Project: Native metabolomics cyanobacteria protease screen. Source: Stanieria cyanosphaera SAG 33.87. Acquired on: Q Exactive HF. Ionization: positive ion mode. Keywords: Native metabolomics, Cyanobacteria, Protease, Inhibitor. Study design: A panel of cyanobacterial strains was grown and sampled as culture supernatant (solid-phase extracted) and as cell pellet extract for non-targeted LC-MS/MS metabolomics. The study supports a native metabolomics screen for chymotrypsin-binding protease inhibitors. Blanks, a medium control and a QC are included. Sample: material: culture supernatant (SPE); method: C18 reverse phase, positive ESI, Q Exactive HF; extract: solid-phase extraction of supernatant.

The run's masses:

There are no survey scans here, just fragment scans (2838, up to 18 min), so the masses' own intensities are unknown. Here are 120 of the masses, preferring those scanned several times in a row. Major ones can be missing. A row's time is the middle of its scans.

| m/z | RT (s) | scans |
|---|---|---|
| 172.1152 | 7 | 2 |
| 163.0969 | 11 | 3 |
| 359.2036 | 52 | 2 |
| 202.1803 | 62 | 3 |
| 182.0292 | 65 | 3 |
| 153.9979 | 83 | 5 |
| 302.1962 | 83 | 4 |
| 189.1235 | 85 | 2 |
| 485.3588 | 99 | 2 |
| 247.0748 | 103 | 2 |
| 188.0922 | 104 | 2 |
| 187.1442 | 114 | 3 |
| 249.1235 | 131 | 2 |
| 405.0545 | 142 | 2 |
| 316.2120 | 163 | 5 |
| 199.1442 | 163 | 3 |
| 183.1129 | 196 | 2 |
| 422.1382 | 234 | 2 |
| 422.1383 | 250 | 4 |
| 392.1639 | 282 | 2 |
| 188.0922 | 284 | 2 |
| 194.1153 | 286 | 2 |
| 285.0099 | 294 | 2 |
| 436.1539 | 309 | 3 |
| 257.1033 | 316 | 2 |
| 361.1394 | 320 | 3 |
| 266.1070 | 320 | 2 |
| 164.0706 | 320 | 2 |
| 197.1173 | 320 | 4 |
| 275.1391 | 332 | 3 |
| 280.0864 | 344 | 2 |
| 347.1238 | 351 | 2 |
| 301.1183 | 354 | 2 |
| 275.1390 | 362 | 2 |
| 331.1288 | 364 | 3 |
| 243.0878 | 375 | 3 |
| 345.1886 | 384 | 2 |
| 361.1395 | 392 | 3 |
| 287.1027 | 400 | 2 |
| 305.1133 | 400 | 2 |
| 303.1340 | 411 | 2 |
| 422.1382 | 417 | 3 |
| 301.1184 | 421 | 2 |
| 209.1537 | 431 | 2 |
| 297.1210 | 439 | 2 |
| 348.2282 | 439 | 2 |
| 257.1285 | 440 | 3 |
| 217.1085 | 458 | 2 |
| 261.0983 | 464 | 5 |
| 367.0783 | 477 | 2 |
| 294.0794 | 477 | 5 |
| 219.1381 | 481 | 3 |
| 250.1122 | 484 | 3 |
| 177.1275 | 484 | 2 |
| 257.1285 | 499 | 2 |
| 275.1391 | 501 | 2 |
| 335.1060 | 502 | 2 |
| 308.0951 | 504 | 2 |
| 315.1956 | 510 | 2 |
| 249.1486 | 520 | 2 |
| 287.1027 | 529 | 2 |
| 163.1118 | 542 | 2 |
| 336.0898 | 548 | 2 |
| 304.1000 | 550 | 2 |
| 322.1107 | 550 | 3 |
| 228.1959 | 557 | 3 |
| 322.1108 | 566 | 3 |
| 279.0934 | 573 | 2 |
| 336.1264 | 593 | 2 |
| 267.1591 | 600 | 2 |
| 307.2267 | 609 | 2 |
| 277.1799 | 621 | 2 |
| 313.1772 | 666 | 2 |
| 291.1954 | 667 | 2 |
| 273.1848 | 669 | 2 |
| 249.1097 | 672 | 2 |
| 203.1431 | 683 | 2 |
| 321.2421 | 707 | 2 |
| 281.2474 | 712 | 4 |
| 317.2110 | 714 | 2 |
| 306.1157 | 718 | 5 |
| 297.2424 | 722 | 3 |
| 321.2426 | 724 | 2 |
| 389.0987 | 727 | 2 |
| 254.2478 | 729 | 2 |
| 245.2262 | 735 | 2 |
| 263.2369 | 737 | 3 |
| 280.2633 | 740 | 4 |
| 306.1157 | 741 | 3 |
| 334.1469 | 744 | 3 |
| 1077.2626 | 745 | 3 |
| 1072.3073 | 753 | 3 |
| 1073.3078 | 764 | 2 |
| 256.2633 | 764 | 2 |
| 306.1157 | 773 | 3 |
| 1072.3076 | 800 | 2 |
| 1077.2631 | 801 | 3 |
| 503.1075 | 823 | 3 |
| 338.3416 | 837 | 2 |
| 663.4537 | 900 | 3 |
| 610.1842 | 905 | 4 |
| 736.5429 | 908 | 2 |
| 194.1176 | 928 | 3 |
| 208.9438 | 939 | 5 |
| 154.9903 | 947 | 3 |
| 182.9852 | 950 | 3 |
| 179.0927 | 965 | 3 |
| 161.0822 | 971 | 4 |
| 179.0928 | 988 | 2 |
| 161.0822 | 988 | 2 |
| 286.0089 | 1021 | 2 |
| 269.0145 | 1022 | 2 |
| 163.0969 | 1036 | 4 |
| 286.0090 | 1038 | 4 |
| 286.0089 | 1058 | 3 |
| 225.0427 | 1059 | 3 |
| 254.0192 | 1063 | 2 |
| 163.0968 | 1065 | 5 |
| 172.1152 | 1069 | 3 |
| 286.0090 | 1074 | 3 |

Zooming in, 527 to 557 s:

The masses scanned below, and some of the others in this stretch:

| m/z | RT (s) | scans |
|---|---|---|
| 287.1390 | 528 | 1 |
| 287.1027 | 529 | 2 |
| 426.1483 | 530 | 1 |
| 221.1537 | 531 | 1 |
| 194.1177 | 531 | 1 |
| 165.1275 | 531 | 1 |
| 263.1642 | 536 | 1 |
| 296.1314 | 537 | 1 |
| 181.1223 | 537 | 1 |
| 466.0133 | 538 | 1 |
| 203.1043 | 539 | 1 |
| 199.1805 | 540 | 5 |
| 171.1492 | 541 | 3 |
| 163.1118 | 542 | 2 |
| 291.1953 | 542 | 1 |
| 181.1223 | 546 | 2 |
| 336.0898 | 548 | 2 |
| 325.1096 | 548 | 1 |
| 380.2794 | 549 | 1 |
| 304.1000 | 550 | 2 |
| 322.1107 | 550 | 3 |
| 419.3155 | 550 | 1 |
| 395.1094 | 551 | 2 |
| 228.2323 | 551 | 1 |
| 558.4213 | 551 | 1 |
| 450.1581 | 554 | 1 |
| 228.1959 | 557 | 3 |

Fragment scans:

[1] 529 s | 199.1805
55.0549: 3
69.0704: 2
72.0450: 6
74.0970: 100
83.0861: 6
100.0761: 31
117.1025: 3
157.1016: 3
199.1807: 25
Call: C11H23N2O+; most likely C11H22N2O as [M+H]+. No structure assigned. Confidence 0.96.
Assigned peaks: m/z 72.0450 C3H6NO+; m/z 74.0970 C4H12N+; m/z 83.0861 C6H11+; m/z 100.0761 C5H10NO+; m/z 199.1807 precursor
Candidates for C11H22N2O [M+H]+, with the chance of each: 0.20 3-cyclohexyl-1,1-diethylurea, CCN(CC)C(=O)NC1CCCCC1; 0.80 something else

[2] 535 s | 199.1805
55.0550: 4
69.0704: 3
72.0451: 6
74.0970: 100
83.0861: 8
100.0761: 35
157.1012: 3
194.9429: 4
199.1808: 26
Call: C11H23N2O+; most likely C11H22N2O as [M+H]+. No structure assigned. Confidence 0.96.
Assigned peaks: m/z 72.0451 C3H6NO+; m/z 74.0970 C4H12N+; m/z 83.0861 C6H11+; m/z 100.0761 C5H10NO+; m/z 199.1808 precursor
Candidates for C11H22N2O [M+H]+, with the chance of each: 0.20 3-cyclohexyl-1,1-diethylurea, CCN(CC)C(=O)NC1CCCCC1; 0.80 something else

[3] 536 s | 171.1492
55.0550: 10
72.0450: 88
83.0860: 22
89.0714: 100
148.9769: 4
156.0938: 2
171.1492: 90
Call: C9H19N2O+; most likely C9H18N2O as [M+H]+. No structure assigned. Confidence 0.91.
Assigned peaks: m/z 55.0550 C4H7+; m/z 72.0450 C3H6NO+; m/z 83.0860 C6H11+; m/z 89.0714 C3H9N2O+; m/z 171.1492 precursor
Candidates for C9H18N2O [M+H]+, with the chance of each: 0.28 3-Cyclohexyl-1,1-dimethylurea, CN(C)C(=O)NC1CCCCC1; 0.72 something else

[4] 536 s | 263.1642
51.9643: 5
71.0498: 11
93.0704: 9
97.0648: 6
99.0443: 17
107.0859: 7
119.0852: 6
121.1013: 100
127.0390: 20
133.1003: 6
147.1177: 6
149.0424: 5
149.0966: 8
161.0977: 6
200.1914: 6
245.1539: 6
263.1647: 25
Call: Composition C16H23O3+; not identified further. Confidence 0.99.
Assigned peaks: m/z 71.0498 C4H7O+; m/z 93.0704 C7H9+; m/z 97.0648 C6H9O+; m/z 99.0443 C5H7O2+; m/z 107.0859 C8H11+; m/z 119.0852 C9H11+; m/z 121.1013 C9H13+; m/z 127.0390 C6H7O3+; m/z 147.1177 C11H15+; m/z 149.0966 C10H13O+; m/z 245.1539 C16H21O2+; m/z 263.1647 precursor

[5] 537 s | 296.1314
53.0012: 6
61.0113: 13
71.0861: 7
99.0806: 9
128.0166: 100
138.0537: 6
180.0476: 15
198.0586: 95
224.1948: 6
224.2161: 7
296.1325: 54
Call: Ion formula probably C15H22NO3S+. Confidence 0.69.
Assigned peaks: m/z 61.0113 C2H5S+; m/z 71.0861 C5H11+; m/z 99.0806 C6H11O+; m/z 128.0166 C5H6NOS+; m/z 180.0476 C9H10NOS+; m/z 198.0586 C9H12NO2S+; m/z 296.1325 precursor

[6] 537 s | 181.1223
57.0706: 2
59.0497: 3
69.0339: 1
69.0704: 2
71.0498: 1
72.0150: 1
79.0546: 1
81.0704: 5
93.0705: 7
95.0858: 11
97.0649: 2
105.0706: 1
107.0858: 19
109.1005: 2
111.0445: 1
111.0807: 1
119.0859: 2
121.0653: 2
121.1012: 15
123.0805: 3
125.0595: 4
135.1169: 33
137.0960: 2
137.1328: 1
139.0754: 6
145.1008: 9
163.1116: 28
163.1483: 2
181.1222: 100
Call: C11H16O2, seen as [M+H]+. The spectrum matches Dihydroactinidiolide, C1CC(C)(C)C2=CC(=O)OC2(C)C1 (MSI level 2).
Assigned peaks: m/z 57.0706 C4H9+; m/z 59.0497 C3H7O+; m/z 69.0339 C4H5O+; m/z 69.0704 C5H9+; m/z 79.0546 C6H7+; m/z 81.0704 C6H9+; m/z 93.0705 C7H9+; m/z 95.0858 C7H11+; m/z 97.0649 C6H9O+; m/z 105.0706 C8H9+; m/z 107.0858 C8H11+; m/z 109.1005 C8H13+; m/z 111.0445 C6H7O2+; m/z 119.0859 C9H11+; m/z 121.0653 C8H9O+; m/z 121.1012 C9H13+; m/z 123.0805 C8H11O+; m/z 125.0595 C7H9O2+; m/z 135.1169 C10H15+; m/z 137.1328 C10H17+; m/z 139.0754 C8H11O2+; m/z 145.1008 C11H13+; m/z 163.1116 C11H15O+; m/z 181.1222 precursor

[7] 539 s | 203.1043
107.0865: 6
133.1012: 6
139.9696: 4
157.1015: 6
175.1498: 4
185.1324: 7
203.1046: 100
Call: Ion formula probably C11H16NaO2+. This scan alone may not settle the call.

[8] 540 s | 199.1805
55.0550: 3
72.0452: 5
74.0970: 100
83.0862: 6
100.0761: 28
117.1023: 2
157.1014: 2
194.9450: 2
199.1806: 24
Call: C11H23N2O+; most likely C11H22N2O as [M+H]+. No structure assigned. Confidence 0.96. Likely class: Organic carbonic acids and derivatives.
Assigned peaks: m/z 72.0452 C3H6NO+; m/z 74.0970 C4H12N+; m/z 83.0862 C6H11+; m/z 100.0761 C5H10NO+; m/z 199.1806 precursor
Candidates for C11H22N2O [M+H]+, with the chance of each: 0.20 3-cyclohexyl-1,1-diethylurea, CCN(CC)C(=O)NC1CCCCC1; 0.80 something else

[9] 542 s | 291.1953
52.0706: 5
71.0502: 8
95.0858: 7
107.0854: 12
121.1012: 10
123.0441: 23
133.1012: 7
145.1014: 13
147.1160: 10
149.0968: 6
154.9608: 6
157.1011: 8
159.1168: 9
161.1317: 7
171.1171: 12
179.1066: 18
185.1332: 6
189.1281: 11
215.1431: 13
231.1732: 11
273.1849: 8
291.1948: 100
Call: Composition C18H27O3+; not identified further. Confidence 0.99.
Assigned peaks: m/z 71.0502 C4H7O+; m/z 95.0858 C7H11+; m/z 107.0854 C8H11+; m/z 121.1012 C9H13+; m/z 123.0441 C7H7O2+; m/z 133.1012 C10H13+; m/z 145.1014 C11H13+; m/z 149.0968 C10H13O+; m/z 157.1011 C12H13+; m/z 159.1168 C12H15+; m/z 171.1171 C13H15+; m/z 179.1066 C11H15O2+; m/z 185.1332 C14H17+; m/z 189.1281 C13H17O+; m/z 215.1431 C15H19O+; m/z 273.1849 C18H25O2+; m/z 291.1948 precursor

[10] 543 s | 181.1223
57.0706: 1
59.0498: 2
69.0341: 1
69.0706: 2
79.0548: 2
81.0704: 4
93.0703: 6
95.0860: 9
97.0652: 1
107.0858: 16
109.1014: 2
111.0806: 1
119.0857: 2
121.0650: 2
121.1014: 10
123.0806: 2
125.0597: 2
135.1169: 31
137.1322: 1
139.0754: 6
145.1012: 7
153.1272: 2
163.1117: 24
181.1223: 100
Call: [M+H]+, C11H16O2, CC1(C)CCCC2(C)OC(=O)C=C12, Dihydroactinidiolide [level 2].
Assigned peaks: m/z 57.0706 C4H9+; m/z 59.0498 C3H7O+; m/z 69.0341 C4H5O+; m/z 69.0706 C5H9+; m/z 79.0548 C6H7+; m/z 81.0704 C6H9+; m/z 93.0703 C7H9+; m/z 95.0860 C7H11+; m/z 97.0652 C6H9O+; m/z 107.0858 C8H11+; m/z 109.1014 C8H13+; m/z 119.0857 C9H11+; m/z 121.0650 C8H9O+; m/z 121.1014 C9H13+; m/z 123.0806 C8H11O+; m/z 125.0597 C7H9O2+; m/z 135.1169 C10H15+; m/z 137.1322 C10H17+; m/z 139.0754 C8H11O2+; m/z 145.1012 C11H13+; m/z 153.1272 C10H17O+; m/z 163.1117 C11H15O+; m/z 181.1223 precursor

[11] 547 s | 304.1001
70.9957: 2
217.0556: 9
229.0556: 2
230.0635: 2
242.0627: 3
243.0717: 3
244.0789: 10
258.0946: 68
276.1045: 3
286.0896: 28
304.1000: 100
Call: Ion formula probably C16H18NO3S+. Another ion of the same compound would help confirm this. Confidence 0.87.
Assigned peaks: m/z 217.0556 C12H11NOS+•; m/z 244.0789 C14H14NOS+; m/z 258.0946 C15H16NOS+; m/z 286.0896 C16H16NO2S+; m/z 304.1000 precursor

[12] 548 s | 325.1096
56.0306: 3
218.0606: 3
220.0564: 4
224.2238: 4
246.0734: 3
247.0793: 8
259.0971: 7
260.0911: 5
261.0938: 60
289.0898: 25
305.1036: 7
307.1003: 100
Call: Mass differences fit H2O to 307.1003, 2 H2O to 289.0898, CH2O2 + H2O to 261.0938.

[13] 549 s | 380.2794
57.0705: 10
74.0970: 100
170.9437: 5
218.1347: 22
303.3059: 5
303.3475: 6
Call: C22H38NO4+; most likely C22H37NO4 as [M+H]+. No structure assigned. Confidence 0.74.
Assigned peaks: m/z 57.0705 C4H9+; m/z 74.0970 C4H12N+
Candidates for C22H34O4 [M+NH4]+, with the chance of each: 0.10 Diheptyl phthalate, CCCCCCCOC(=O)c1ccccc1C(=O)OCCCCCCC; 0.03 CC(C)(C)OC(=O)c1ccc(CCCCCCCCCCC(=O)O)cc1; 0.87 something else

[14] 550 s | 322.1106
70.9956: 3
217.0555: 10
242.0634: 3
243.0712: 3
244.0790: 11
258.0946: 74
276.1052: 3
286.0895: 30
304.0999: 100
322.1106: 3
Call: C16H20NO4S+; most likely C16H19NO4S as [M+H]+. No structure assigned. Confidence 0.92.
Assigned peaks: m/z 244.0790 C14H14NOS+; m/z 258.0946 C15H16NOS+; m/z 286.0895 C16H16NO2S+; m/z 322.1106 precursor

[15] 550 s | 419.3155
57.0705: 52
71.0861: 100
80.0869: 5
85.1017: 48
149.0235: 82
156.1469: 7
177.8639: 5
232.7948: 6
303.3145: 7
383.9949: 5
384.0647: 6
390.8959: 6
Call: Formula C26H42O4 ([M+H]+), rings plus double bonds: 6. No structure assigned.
Assigned peaks: m/z 57.0705 C4H9+; m/z 71.0861 C5H11+; m/z 85.1017 C6H13+; m/z 149.0235 C8H5O3+

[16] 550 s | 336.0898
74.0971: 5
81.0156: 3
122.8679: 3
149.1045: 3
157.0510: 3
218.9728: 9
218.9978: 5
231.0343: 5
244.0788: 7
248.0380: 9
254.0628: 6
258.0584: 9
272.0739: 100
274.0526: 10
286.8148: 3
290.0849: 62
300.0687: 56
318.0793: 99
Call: C16H18NO5S+; most likely C16H17NO5S as [M+H]+. No structure assigned. Confidence 0.71.
Assigned peaks: m/z 74.0971 C4H12N+; m/z 244.0788 C14H14NOS+; m/z 248.0380 C12H10NO3S+; m/z 258.0584 C14H12NO2S+; m/z 272.0739 C15H14NO2S+; m/z 290.0849 C15H16NO3S+; m/z 300.0687 C16H14NO3S+; m/z 318.0793 C16H16NO4S+

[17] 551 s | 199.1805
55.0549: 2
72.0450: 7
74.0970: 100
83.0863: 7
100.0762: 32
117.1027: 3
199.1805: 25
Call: C11H23N2O+; most likely C11H22N2O as [M+H]+. No structure assigned. Confidence 0.96. Likely class: Organic carbonic acids and derivatives.
Assigned peaks: m/z 72.0450 C3H6NO+; m/z 74.0970 C4H12N+; m/z 83.0863 C6H11+; m/z 100.0762 C5H10NO+; m/z 199.1805 precursor
Candidates for C11H22N2O [M+H]+, with the chance of each: 0.20 3-cyclohexyl-1,1-diethylurea, CCN(CC)C(=O)NC1CCCCC1; 0.80 something else

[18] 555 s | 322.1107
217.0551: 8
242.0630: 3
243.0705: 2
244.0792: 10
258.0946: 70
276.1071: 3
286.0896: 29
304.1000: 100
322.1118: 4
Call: C16H20NO4S+; most likely C16H19NO4S as [M+H]+. No structure assigned. Confidence 0.92.
Assigned peaks: m/z 244.0792 C14H14NOS+; m/z 258.0946 C15H16NOS+; m/z 286.0896 C16H16NO2S+; m/z 304.1000 C16H18NO3S+; m/z 322.1118 precursor

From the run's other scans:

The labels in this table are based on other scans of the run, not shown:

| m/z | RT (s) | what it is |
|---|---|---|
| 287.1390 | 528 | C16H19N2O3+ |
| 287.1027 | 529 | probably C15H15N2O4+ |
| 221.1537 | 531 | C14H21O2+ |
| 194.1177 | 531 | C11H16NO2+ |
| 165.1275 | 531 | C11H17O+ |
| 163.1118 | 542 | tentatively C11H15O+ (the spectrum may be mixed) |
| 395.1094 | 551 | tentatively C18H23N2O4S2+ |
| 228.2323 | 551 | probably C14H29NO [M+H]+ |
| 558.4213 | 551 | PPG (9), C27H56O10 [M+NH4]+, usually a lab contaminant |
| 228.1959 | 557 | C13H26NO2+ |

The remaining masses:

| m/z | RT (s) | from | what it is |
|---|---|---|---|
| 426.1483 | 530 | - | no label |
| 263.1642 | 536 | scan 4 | C16H23O3+ |
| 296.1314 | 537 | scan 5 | tentatively C15H22NO3S+ |
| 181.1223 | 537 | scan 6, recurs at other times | putatively Dihydroactinidiolide, C11H16O2 [M+H]+ (perhaps background, or a peak's tail) |
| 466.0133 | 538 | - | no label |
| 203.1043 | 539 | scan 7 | tentatively C11H16NaO2+ |
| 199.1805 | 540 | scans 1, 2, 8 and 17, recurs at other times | probably C11H22N2O [M+H]+ (perhaps background, or a peak's tail) |
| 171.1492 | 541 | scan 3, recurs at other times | probably C9H18N2O [M+H]+ (perhaps background, or a peak's tail) |
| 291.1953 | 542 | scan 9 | C18H27O3+ |
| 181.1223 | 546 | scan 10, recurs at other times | putatively Dihydroactinidiolide, C11H16O2 [M+H]+ (perhaps background, or a peak's tail) |
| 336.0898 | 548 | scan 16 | probably C16H17NO5S [M+H]+ |
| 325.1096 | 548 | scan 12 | no label |
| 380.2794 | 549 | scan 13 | probably C22H37NO4 [M+H]+ |
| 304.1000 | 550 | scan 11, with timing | probably [M+H-H2O]+ of the molecule that gives 322.1107 (C16H19NO4S) |
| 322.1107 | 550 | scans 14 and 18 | probably C16H19NO4S [M+H]+ |
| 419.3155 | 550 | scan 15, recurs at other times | probably C26H42O4 [M+H]+ (perhaps background, or a peak's tail) |
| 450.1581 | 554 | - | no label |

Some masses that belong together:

- At 550 s, 2 masses probably come from one molecule, C16H19NO4S: 322.1107 [M+H]+ and 304.1000 [M+H-H2O]+.